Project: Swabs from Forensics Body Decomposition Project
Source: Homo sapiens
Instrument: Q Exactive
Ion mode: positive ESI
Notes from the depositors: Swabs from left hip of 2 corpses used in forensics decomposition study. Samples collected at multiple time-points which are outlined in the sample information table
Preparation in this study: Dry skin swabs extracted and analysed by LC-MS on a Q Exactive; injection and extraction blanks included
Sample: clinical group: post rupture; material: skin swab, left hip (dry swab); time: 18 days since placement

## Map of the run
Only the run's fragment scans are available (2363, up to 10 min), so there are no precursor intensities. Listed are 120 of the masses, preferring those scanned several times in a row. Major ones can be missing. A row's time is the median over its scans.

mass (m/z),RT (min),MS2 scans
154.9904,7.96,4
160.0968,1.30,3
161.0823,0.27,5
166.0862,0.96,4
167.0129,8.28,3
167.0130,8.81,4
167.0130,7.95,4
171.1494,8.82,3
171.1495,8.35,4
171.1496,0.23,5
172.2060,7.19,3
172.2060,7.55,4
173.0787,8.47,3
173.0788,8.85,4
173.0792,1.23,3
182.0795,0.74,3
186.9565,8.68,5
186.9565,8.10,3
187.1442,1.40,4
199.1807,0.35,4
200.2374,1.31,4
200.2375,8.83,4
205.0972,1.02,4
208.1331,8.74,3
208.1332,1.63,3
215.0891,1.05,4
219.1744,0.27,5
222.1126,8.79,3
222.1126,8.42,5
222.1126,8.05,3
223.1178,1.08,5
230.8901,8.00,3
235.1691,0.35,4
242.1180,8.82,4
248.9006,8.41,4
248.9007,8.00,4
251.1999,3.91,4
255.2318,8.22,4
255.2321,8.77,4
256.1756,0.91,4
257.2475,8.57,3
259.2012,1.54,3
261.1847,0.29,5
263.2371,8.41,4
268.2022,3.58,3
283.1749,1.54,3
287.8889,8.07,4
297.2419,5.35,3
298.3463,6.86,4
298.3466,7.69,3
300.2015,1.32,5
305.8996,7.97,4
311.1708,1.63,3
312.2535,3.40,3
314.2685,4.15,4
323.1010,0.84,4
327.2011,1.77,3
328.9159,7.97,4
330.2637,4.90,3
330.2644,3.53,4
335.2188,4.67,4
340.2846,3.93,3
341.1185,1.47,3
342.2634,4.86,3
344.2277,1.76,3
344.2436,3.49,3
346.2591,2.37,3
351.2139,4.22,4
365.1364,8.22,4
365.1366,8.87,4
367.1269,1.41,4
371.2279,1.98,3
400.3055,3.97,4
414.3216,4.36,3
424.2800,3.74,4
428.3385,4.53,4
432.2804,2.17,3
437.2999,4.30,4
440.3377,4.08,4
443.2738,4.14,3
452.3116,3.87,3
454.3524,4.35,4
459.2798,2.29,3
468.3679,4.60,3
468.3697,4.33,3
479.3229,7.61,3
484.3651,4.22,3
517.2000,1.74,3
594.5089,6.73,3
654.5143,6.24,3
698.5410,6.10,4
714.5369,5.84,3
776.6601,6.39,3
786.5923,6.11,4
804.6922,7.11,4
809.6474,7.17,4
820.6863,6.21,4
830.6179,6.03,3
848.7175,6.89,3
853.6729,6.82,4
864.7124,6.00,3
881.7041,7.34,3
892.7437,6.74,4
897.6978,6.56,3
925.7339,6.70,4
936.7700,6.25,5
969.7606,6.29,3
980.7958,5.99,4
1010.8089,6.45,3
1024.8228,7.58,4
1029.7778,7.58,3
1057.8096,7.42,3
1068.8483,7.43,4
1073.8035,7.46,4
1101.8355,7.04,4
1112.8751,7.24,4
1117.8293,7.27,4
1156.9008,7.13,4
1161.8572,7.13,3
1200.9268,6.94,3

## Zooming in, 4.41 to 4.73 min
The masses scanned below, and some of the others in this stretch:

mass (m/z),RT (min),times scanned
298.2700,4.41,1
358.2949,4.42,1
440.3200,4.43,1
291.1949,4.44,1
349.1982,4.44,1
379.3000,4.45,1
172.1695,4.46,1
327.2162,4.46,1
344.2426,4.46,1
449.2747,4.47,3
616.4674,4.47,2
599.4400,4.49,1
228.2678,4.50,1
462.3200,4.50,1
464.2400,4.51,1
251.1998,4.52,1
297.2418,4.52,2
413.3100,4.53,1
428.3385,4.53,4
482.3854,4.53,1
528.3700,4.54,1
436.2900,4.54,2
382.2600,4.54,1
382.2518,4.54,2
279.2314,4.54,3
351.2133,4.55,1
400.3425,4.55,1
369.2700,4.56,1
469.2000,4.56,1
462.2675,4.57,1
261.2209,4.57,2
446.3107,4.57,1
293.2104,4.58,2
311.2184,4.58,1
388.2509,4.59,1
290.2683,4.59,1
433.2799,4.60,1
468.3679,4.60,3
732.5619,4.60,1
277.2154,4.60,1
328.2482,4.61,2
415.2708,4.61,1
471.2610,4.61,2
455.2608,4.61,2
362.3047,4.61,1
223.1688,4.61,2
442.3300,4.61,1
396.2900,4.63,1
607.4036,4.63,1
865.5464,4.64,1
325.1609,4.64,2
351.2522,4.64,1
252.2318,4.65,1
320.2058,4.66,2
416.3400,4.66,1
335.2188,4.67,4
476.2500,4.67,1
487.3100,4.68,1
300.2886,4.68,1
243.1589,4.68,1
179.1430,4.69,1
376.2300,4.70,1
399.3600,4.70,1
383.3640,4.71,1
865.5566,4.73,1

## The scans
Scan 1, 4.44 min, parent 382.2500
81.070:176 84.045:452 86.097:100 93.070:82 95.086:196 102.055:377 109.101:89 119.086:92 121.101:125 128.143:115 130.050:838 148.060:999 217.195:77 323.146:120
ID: Fragments with one fitting formula: 130.050 C5H8NO3+, 128.143 C8H18N+, 121.101 C9H13+, 119.086 C9H11+, 109.101 C8H13+, 102.055 C4H8NO2+, 95.086 C7H11+, 93.070 C7H9+, 86.097 C5H12N+, 84.045 C4H6NO+, 81.070 C6H9+.

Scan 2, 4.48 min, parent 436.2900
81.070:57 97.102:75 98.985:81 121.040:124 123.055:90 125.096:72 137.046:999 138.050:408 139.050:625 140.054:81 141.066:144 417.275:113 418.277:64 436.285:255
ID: Fragments with one fitting formula: 141.066 C6H9N2O2+, 139.050 C6H7N2O2+, 97.102 C7H13+, 81.070 C6H9+.

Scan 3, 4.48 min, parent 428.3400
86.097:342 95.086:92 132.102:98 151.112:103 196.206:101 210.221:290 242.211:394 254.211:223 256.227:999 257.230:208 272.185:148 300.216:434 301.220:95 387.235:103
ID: Fragments with one fitting formula: 95.086 C7H11+, 86.097 C5H12N+.

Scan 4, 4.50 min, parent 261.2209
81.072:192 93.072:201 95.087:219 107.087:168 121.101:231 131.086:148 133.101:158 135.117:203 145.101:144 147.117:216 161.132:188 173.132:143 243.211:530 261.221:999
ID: Mass differences fit H2O to 243.211. Fragments with one fitting formula: 173.132 C13H17+, 161.132 C12H17+, 147.117 C11H15+, 145.101 C11H13+, 135.117 C10H15+, 131.086 C10H11+, 121.101 C9H13+.

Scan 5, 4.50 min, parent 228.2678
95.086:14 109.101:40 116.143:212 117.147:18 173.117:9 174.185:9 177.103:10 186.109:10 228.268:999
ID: Ion formula C15H34N+; adduct and structure open. Estimated probability 0.98.
Peak assignments:
  228.268 C15H34N+ (precursor)
  116.143 C7H18N+

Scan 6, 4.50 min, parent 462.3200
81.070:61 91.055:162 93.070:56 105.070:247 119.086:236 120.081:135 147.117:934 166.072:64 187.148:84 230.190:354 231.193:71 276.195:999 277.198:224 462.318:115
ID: Ion formula probably C27H44NO5+. This scan alone may not settle the call. Estimated probability 0.75.
Peak assignments:
  462.318 C27H44NO5+ (precursor)
  276.195 C17H26NO2+
  230.190 C16H24N+
  187.148 C14H19+
  147.117 C11H15+
  120.081 C8H10N+
  119.086 C9H11+
  105.070 C8H9+
  93.070 C7H9+
  91.055 C7H7+
  81.070 C6H9+

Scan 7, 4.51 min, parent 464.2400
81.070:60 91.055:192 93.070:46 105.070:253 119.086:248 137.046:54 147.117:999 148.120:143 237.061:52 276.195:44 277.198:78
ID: Fragments with one fitting formula: 147.117 C11H15+, 119.086 C9H11+, 105.070 C8H9+, 91.055 C7H7+, 81.070 C6H9+.

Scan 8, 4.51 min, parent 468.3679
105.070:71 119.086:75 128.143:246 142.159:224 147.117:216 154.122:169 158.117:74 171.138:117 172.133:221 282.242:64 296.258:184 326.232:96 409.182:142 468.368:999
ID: Tentative formulas, best first: C27H50NO5+ 0.83. Under C27H50NO5+: peaks explained: 326.232 C18H32NO4+, 296.258 C18H34NO2+, 282.242 C17H32NO2+, 172.133 C9H18NO2+, 171.138 C10H19O2+, 158.117 C8H16NO2+, 154.122 C9H16NO+, 147.117 C11H15+, 119.086 C9H11+, 105.070 C8H9+.

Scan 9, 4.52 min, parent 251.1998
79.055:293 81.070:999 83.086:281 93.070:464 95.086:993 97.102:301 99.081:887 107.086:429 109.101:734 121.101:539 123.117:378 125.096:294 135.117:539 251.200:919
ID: Ion formula C16H27O2+; adduct and structure open. Estimated probability 1.00.
Peak assignments:
  251.200 C16H27O2+ (precursor)
  135.117 C10H15+
  125.096 C8H13O+
  123.117 C9H15+
  121.101 C9H13+
  109.101 C8H13+
  107.086 C8H11+
  99.081 C6H11O+
  97.102 C7H13+
  95.086 C7H11+
  93.070 C7H9+
  83.086 C6H11+
  81.070 C6H9+
  79.055 C6H7+

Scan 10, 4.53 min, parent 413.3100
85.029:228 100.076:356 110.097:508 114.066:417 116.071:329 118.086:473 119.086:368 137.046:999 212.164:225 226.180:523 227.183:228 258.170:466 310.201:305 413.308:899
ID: Fragments with one fitting formula: 119.086 C9H11+, 118.086 C5H12NO2+, 116.071 C5H10NO2+, 114.066 C4H8N3O+, 110.097 C7H12N+, 100.076 C5H10NO+, 85.029 C4H5O2+.

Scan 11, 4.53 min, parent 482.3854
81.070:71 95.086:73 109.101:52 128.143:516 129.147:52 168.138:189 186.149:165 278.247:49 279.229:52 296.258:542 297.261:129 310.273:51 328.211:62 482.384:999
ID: Fragments with one fitting formula: 128.143 C8H18N+, 109.101 C8H13+, 95.086 C7H11+, 81.070 C6H9+. Tentative formulas, best first: C28H52NO5+ 0.39.

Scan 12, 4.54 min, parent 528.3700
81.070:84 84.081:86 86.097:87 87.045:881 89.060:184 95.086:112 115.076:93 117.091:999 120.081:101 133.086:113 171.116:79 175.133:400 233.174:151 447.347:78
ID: Fragments with one fitting formula: 171.116 C13H15+, 120.081 C8H10N+, 117.091 C6H13O2+, 115.076 C6H11O2+, 95.086 C7H11+, 89.060 C4H9O2+, 87.045 C4H7O2+, 86.097 C5H12N+, 84.081 C5H10N+, 81.070 C6H9+.

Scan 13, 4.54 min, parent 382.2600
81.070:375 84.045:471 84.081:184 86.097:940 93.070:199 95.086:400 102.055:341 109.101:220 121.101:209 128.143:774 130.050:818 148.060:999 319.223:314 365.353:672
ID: Likely formula C21H35NO5 ([M+H]+, ion C21H36NO5+). Estimated probability 0.89.
Peak assignments:
  148.060 C5H10NO4+
  130.050 C5H8NO3+
  128.143 C8H18N+
  121.101 C9H13+
  109.101 C8H13+
  102.055 C4H8NO2+
  95.086 C7H11+
  93.070 C7H9+
  86.097 C5H12N+
  84.081 C5H10N+
  84.045 C4H6NO+
  81.070 C6H9+

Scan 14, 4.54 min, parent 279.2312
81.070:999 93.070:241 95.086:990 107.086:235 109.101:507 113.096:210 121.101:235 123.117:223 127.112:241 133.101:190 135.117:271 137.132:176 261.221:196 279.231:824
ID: C18H30O2, seen as [M+H]+: FA 18:3.
Peak assignments:
  279.231 C18H31O2+ (precursor)
  261.221 C18H29O+ loss of H2O
  137.132 C10H17+
  135.117 C10H15+
  123.117 C9H15+
  121.101 C9H13+
  109.101 C8H13+
  107.086 C8H11+
  95.086 C7H11+
  93.070 C7H9+
  81.070 C6H9+

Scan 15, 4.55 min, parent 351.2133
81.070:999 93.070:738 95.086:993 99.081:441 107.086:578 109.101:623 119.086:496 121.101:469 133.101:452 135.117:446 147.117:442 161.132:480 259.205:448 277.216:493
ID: Fragments with one fitting formula: 161.132 C12H17+, 147.117 C11H15+, 135.117 C10H15+, 121.101 C9H13+, 119.086 C9H11+, 109.101 C8H13+, 107.086 C8H11+, 99.081 C6H11O+, 95.086 C7H11+, 93.070 C7H9+, 81.070 C6H9+.

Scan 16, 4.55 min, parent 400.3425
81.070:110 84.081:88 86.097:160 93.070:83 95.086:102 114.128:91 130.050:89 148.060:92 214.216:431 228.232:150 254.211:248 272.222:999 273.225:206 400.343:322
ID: Ion formula probably C23H46NO4+. This scan alone may not settle the call. Estimated probability 0.79.
Peak assignments:
  400.343 C23H46NO4+ (precursor)
  272.222 C15H30NO3+
  254.211 C15H28NO2+
  228.232 C14H30NO+
  214.216 C13H28NO+
  148.060 C5H10NO4+
  130.050 C5H8NO3+
  114.128 C7H16N+
  95.086 C7H11+
  93.070 C7H9+
  86.097 C5H12N+
  84.081 C5H10N+
  81.070 C6H9+

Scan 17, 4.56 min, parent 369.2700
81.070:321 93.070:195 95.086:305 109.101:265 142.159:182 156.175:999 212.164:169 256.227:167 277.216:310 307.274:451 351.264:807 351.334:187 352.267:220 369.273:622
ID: Fragments with one fitting formula: 156.175 C10H22N+, 142.159 C9H20N+, 109.101 C8H13+, 95.086 C7H11+, 93.070 C7H9+, 81.070 C6H9+.

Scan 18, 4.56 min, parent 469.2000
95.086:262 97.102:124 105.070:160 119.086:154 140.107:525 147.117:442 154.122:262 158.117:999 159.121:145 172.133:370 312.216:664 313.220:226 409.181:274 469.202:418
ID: Mass differences fit C2H4O2 to 409.181. Fragments with one fitting formula: 147.117 C11H15+, 119.086 C9H11+, 105.070 C8H9+, 97.102 C7H13+, 95.086 C7H11+. Tentative formulas, best first: C22H33N2O7S+ 0.25.

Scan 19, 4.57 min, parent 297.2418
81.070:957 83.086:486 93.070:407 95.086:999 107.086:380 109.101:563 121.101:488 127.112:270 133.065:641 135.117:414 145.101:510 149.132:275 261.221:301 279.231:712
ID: Ion formula C18H33O3+; adduct and structure open. Estimated probability 1.00.
Peak assignments:
  279.231 C18H31O2+ loss of H2O
  261.221 C18H29O+ loss of 2 H2O
  149.132 C11H17+
  145.101 C11H13+
  135.117 C10H15+
  133.065 C9H9O+
  127.112 C8H15O+
  121.101 C9H13+
  109.101 C8H13+
  107.086 C8H11+
  95.086 C7H11+
  93.070 C7H9+
  83.086 C6H11+
  81.070 C6H9+

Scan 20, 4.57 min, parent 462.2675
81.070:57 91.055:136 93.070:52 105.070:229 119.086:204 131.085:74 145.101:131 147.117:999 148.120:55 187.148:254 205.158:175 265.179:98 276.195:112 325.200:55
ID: Likely formula C22H36O9 ([M+NH4]+, ion C22H40NO9+). Estimated probability 0.98.
Peak assignments:
  325.200 C18H29O5+
  265.179 C16H25O3+
  205.158 C14H21O+
  187.148 C14H19+
  147.117 C11H15+
  145.101 C11H13+
  131.085 C10H11+
  119.086 C9H11+
  105.070 C8H9+
  93.070 C7H9+
  91.055 C7H7+
  81.070 C6H9+

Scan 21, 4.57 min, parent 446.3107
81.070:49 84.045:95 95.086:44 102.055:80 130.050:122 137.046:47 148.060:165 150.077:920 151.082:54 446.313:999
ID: Likely formula C23H43NO7 ([M+H]+, ion C23H44NO7+). Estimated probability 0.91. Likely class: Carboxylic acids and derivatives. This scan alone may not settle the call.
Chance of each structure for C23H43NO7 [M+H]+:
  CCCCCCCCC(O)C(O)CCCCCCCC(=O)NC(CCC(=O)O)C(=O)O (in silico): 6%
  O=C(O)CCC(NC(=O)CC(O)CCCCCCCCCCCCCCCO)C(=O)O (in silico): 5%
  CCCCCC(OC(=O)CCC(N)C(=O)O)C(O)CCCCCCCCCCC(=O)O: 4%
  none of these: 85%
Peak assignments:
  446.313 C23H44NO7+ (precursor)
  150.077 C5H12NO4+
  148.060 C5H10NO4+
  130.050 C5H8NO3+
  102.055 C4H8NO2+
  95.086 C7H11+
  84.045 C4H6NO+
  81.070 C6H9+

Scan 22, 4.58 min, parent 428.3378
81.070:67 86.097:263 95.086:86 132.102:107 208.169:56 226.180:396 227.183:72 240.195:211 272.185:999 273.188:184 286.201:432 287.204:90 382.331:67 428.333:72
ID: Likely formula C24H45NO5 ([M+H]+, ion C24H46NO5+). Estimated probability 0.70.
Peak assignments:
  428.333 C24H46NO5+ (precursor)
  382.331 C23H44NO3+ loss of CH2O2
  286.201 C15H28NO4+
  272.185 C14H26NO4+
  240.195 C14H26NO2+
  226.180 C13H24NO2+
  208.169 C13H22NO+
  132.102 C6H14NO2+
  95.086 C7H11+
  86.097 C5H12N+
  81.070 C6H9+

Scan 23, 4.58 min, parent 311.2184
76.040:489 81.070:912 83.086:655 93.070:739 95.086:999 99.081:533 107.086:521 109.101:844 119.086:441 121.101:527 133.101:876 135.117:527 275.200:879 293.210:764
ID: Fragments with one fitting formula: 109.101 C8H13+, 107.086 C8H11+, 99.081 C6H11O+, 95.086 C7H11+, 93.070 C7H9+, 83.086 C6H11+, 81.070 C6H9+, 76.040 C2H6NO2+.

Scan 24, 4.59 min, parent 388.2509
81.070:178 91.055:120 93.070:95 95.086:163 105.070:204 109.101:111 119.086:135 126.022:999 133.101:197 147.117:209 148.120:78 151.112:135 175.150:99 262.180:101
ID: C20H37NO4S, [M+H]+: FA 18:2 amide of taurine or an isomer (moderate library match).
Peak assignments:
  147.117 C11H15+
  126.022 C2H8NO3S+
  119.086 C9H11+
  109.101 C8H13+
  105.070 C8H9+
  95.086 C7H11+
  93.070 C7H9+
  91.055 C7H7+
  81.070 C6H9+

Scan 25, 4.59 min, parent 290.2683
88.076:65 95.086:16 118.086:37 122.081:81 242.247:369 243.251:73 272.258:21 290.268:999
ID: Likely formula C16H35NO3 ([M+H]+, ion C16H36NO3+). Estimated probability 0.78.
Chance of each structure for C16H35NO3 [M+H]+:
  N,N-bis(2-hydroxyethyl)dodecan-1-amine oxide, CCCCCCCCCCCC[N+]([O-])(CCO)CCO: 46%
  none of these: 54%
Peak assignments:
  290.268 C16H36NO3+ (precursor)
  272.258 C16H34NO2+ loss of H2O
  242.247 C15H32NO+ loss of CH4O2
  122.081 C4H12NO3+
  118.086 C5H12NO2+
  95.086 C7H11+
  88.076 C4H10NO+

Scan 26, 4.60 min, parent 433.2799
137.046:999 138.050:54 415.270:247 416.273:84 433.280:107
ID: Ion formula probably C23H37N4O4+. Estimated probability 0.61.
Peak assignments:
  433.280 C23H37N4O4+ (precursor)
  415.270 C23H35N4O3+ loss of H2O
  137.046 C5H5N4O+

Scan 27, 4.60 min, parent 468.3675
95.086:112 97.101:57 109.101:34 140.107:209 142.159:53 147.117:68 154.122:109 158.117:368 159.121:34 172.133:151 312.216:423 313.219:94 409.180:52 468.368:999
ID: C27H50NO5+ fits the precursor's mass; [M+H]+ of C27H49NO5. Structure not assigned.
Peak assignments:
  468.368 C27H50NO5+ (precursor)
  312.216 C17H30NO4+
  172.133 C9H18NO2+
  158.117 C8H16NO2+
  154.122 C9H16NO+
  147.117 C11H15+
  142.159 C9H20N+
  140.107 C8H14NO+
  109.101 C8H13+
  97.101 C7H13+
  95.086 C7H11+

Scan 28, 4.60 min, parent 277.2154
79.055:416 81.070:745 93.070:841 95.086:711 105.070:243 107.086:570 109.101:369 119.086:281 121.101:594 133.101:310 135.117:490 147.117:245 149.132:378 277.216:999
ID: Ion formula C18H29O2+; adduct and structure open. Estimated probability 1.00.
Peak assignments:
  277.216 C18H29O2+ (precursor)
  149.132 C11H17+
  147.117 C11H15+
  135.117 C10H15+
  121.101 C9H13+
  119.086 C9H11+
  109.101 C8H13+
  107.086 C8H11+
  105.070 C8H9+
  95.086 C7H11+
  93.070 C7H9+
  81.070 C6H9+
  79.055 C6H7+

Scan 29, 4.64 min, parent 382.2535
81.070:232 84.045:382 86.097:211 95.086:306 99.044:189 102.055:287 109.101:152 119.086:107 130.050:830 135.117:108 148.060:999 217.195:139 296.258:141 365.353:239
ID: Fragments with one fitting formula: 135.117 C10H15+, 130.050 C5H8NO3+, 119.086 C9H11+, 109.101 C8H13+, 102.055 C4H8NO2+, 99.044 C5H7O2+, 95.086 C7H11+, 86.097 C5H12N+, 84.045 C4H6NO+, 81.070 C6H9+.

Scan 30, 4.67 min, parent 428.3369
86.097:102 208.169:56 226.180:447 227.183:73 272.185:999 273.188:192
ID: Likely formula C24H45NO5 ([M+H]+, ion C24H46NO5+). Estimated probability 0.73.
Peak assignments:
  272.185 C14H26NO4+
  226.180 C13H24NO2+
  208.169 C13H22NO+
  86.097 C5H12N+

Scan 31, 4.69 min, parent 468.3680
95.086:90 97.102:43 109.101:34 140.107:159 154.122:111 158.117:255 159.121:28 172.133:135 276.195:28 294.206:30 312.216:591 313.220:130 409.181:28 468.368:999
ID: Tentative formulas, best first: C27H50NO5+ 0.84. Under C27H50NO5+: assigned ions: 312.216 C17H30NO4+, 294.206 C17H28NO3+, 172.133 C9H18NO2+, 158.117 C8H16NO2+, 154.122 C9H16NO+, 109.101 C8H13+, 97.102 C7H13+, 95.086 C7H11+.

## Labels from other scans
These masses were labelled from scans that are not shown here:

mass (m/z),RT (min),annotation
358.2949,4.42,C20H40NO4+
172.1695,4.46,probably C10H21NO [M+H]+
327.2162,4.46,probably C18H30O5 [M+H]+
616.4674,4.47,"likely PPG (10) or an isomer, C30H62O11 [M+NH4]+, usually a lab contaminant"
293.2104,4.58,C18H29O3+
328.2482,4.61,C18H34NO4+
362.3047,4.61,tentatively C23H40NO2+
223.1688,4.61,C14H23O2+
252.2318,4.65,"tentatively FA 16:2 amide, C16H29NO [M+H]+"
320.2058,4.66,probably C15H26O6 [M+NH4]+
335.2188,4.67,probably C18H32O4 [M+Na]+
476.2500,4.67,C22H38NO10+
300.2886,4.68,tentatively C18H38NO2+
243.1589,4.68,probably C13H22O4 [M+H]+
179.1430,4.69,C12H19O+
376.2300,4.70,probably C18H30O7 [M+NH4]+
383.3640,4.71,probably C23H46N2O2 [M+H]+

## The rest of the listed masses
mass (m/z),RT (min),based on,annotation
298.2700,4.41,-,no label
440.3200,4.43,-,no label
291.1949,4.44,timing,probably [M+H-2H2O]+ of the molecule that gives 327.2162 (C18H30O5)
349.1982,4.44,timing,probably [M+Na]+ of the molecule that gives 327.2162 (C18H30O5)
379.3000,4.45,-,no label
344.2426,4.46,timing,probably [M+NH4]+ of the molecule that gives 327.2162 (C18H30O5)
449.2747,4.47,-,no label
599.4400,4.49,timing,"probably [M+H]+ of the molecule that gives 616.4674 (likely PPG (10) or an isomer), usually a lab contaminant"
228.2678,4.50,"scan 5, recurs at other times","C15H34N+ (perhaps background, or a peak's tail)"
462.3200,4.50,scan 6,tentatively C27H44NO5+
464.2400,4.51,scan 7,no label
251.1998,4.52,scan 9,C16H27O2+
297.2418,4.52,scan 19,C18H33O3+
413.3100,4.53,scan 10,no label
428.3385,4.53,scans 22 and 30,probably C24H45NO5 [M+H]+
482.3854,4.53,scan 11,no label
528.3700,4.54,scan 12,no label
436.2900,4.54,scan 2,no label
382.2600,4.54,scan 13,probably C21H35NO5 [M+H]+
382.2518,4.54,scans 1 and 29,no label
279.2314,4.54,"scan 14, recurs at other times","putatively FA 18:3, C18H30O2 [M+H]+ (perhaps background, or a peak's tail)"
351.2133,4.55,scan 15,no label
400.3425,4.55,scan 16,tentatively C23H46NO4+
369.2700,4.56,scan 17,no label
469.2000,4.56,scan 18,no label
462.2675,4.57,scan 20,probably C22H36O9 [M+NH4]+
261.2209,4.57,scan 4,no label
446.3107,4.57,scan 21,probably C23H43NO7 [M+H]+
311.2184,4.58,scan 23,no label
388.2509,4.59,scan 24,"tentatively FA 18:2 amide of taurine or an isomer, C20H37NO4S [M+H]+"
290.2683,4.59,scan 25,probably C16H35NO3 [M+H]+
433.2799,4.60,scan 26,tentatively C23H37N4O4+
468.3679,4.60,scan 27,probably C27H49NO5 [M+H]+
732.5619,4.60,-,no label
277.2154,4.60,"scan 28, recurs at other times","C18H29O2+ (perhaps background, or a peak's tail)"
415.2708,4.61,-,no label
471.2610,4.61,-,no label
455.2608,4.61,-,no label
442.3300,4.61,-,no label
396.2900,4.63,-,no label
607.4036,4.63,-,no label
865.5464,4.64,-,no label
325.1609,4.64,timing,probably [M+Na]+ of the molecule that gives 320.2058 (C15H26O6)
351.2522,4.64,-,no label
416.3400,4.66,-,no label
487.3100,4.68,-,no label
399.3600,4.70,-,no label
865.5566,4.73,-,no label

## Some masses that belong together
- At 4.46 min, 4 masses probably come from one molecule, C18H30O5: 327.2162 [M+H]+, 349.1982 [M+Na]+, 344.2426 [M+NH4]+ and 291.1949 [M+H-2H2O]+.
- At 4.47 min, 2 masses probably come from one molecule, likely PPG (10) or an isomer (C30H62O11), usually a lab contaminant: 616.4674 [M+NH4]+ and 599.4400 [M+H]+.
- At 4.66 min, 2 masses probably come from one molecule, C15H26O6: 320.2058 [M+NH4]+ and 325.1609 [M+Na]+.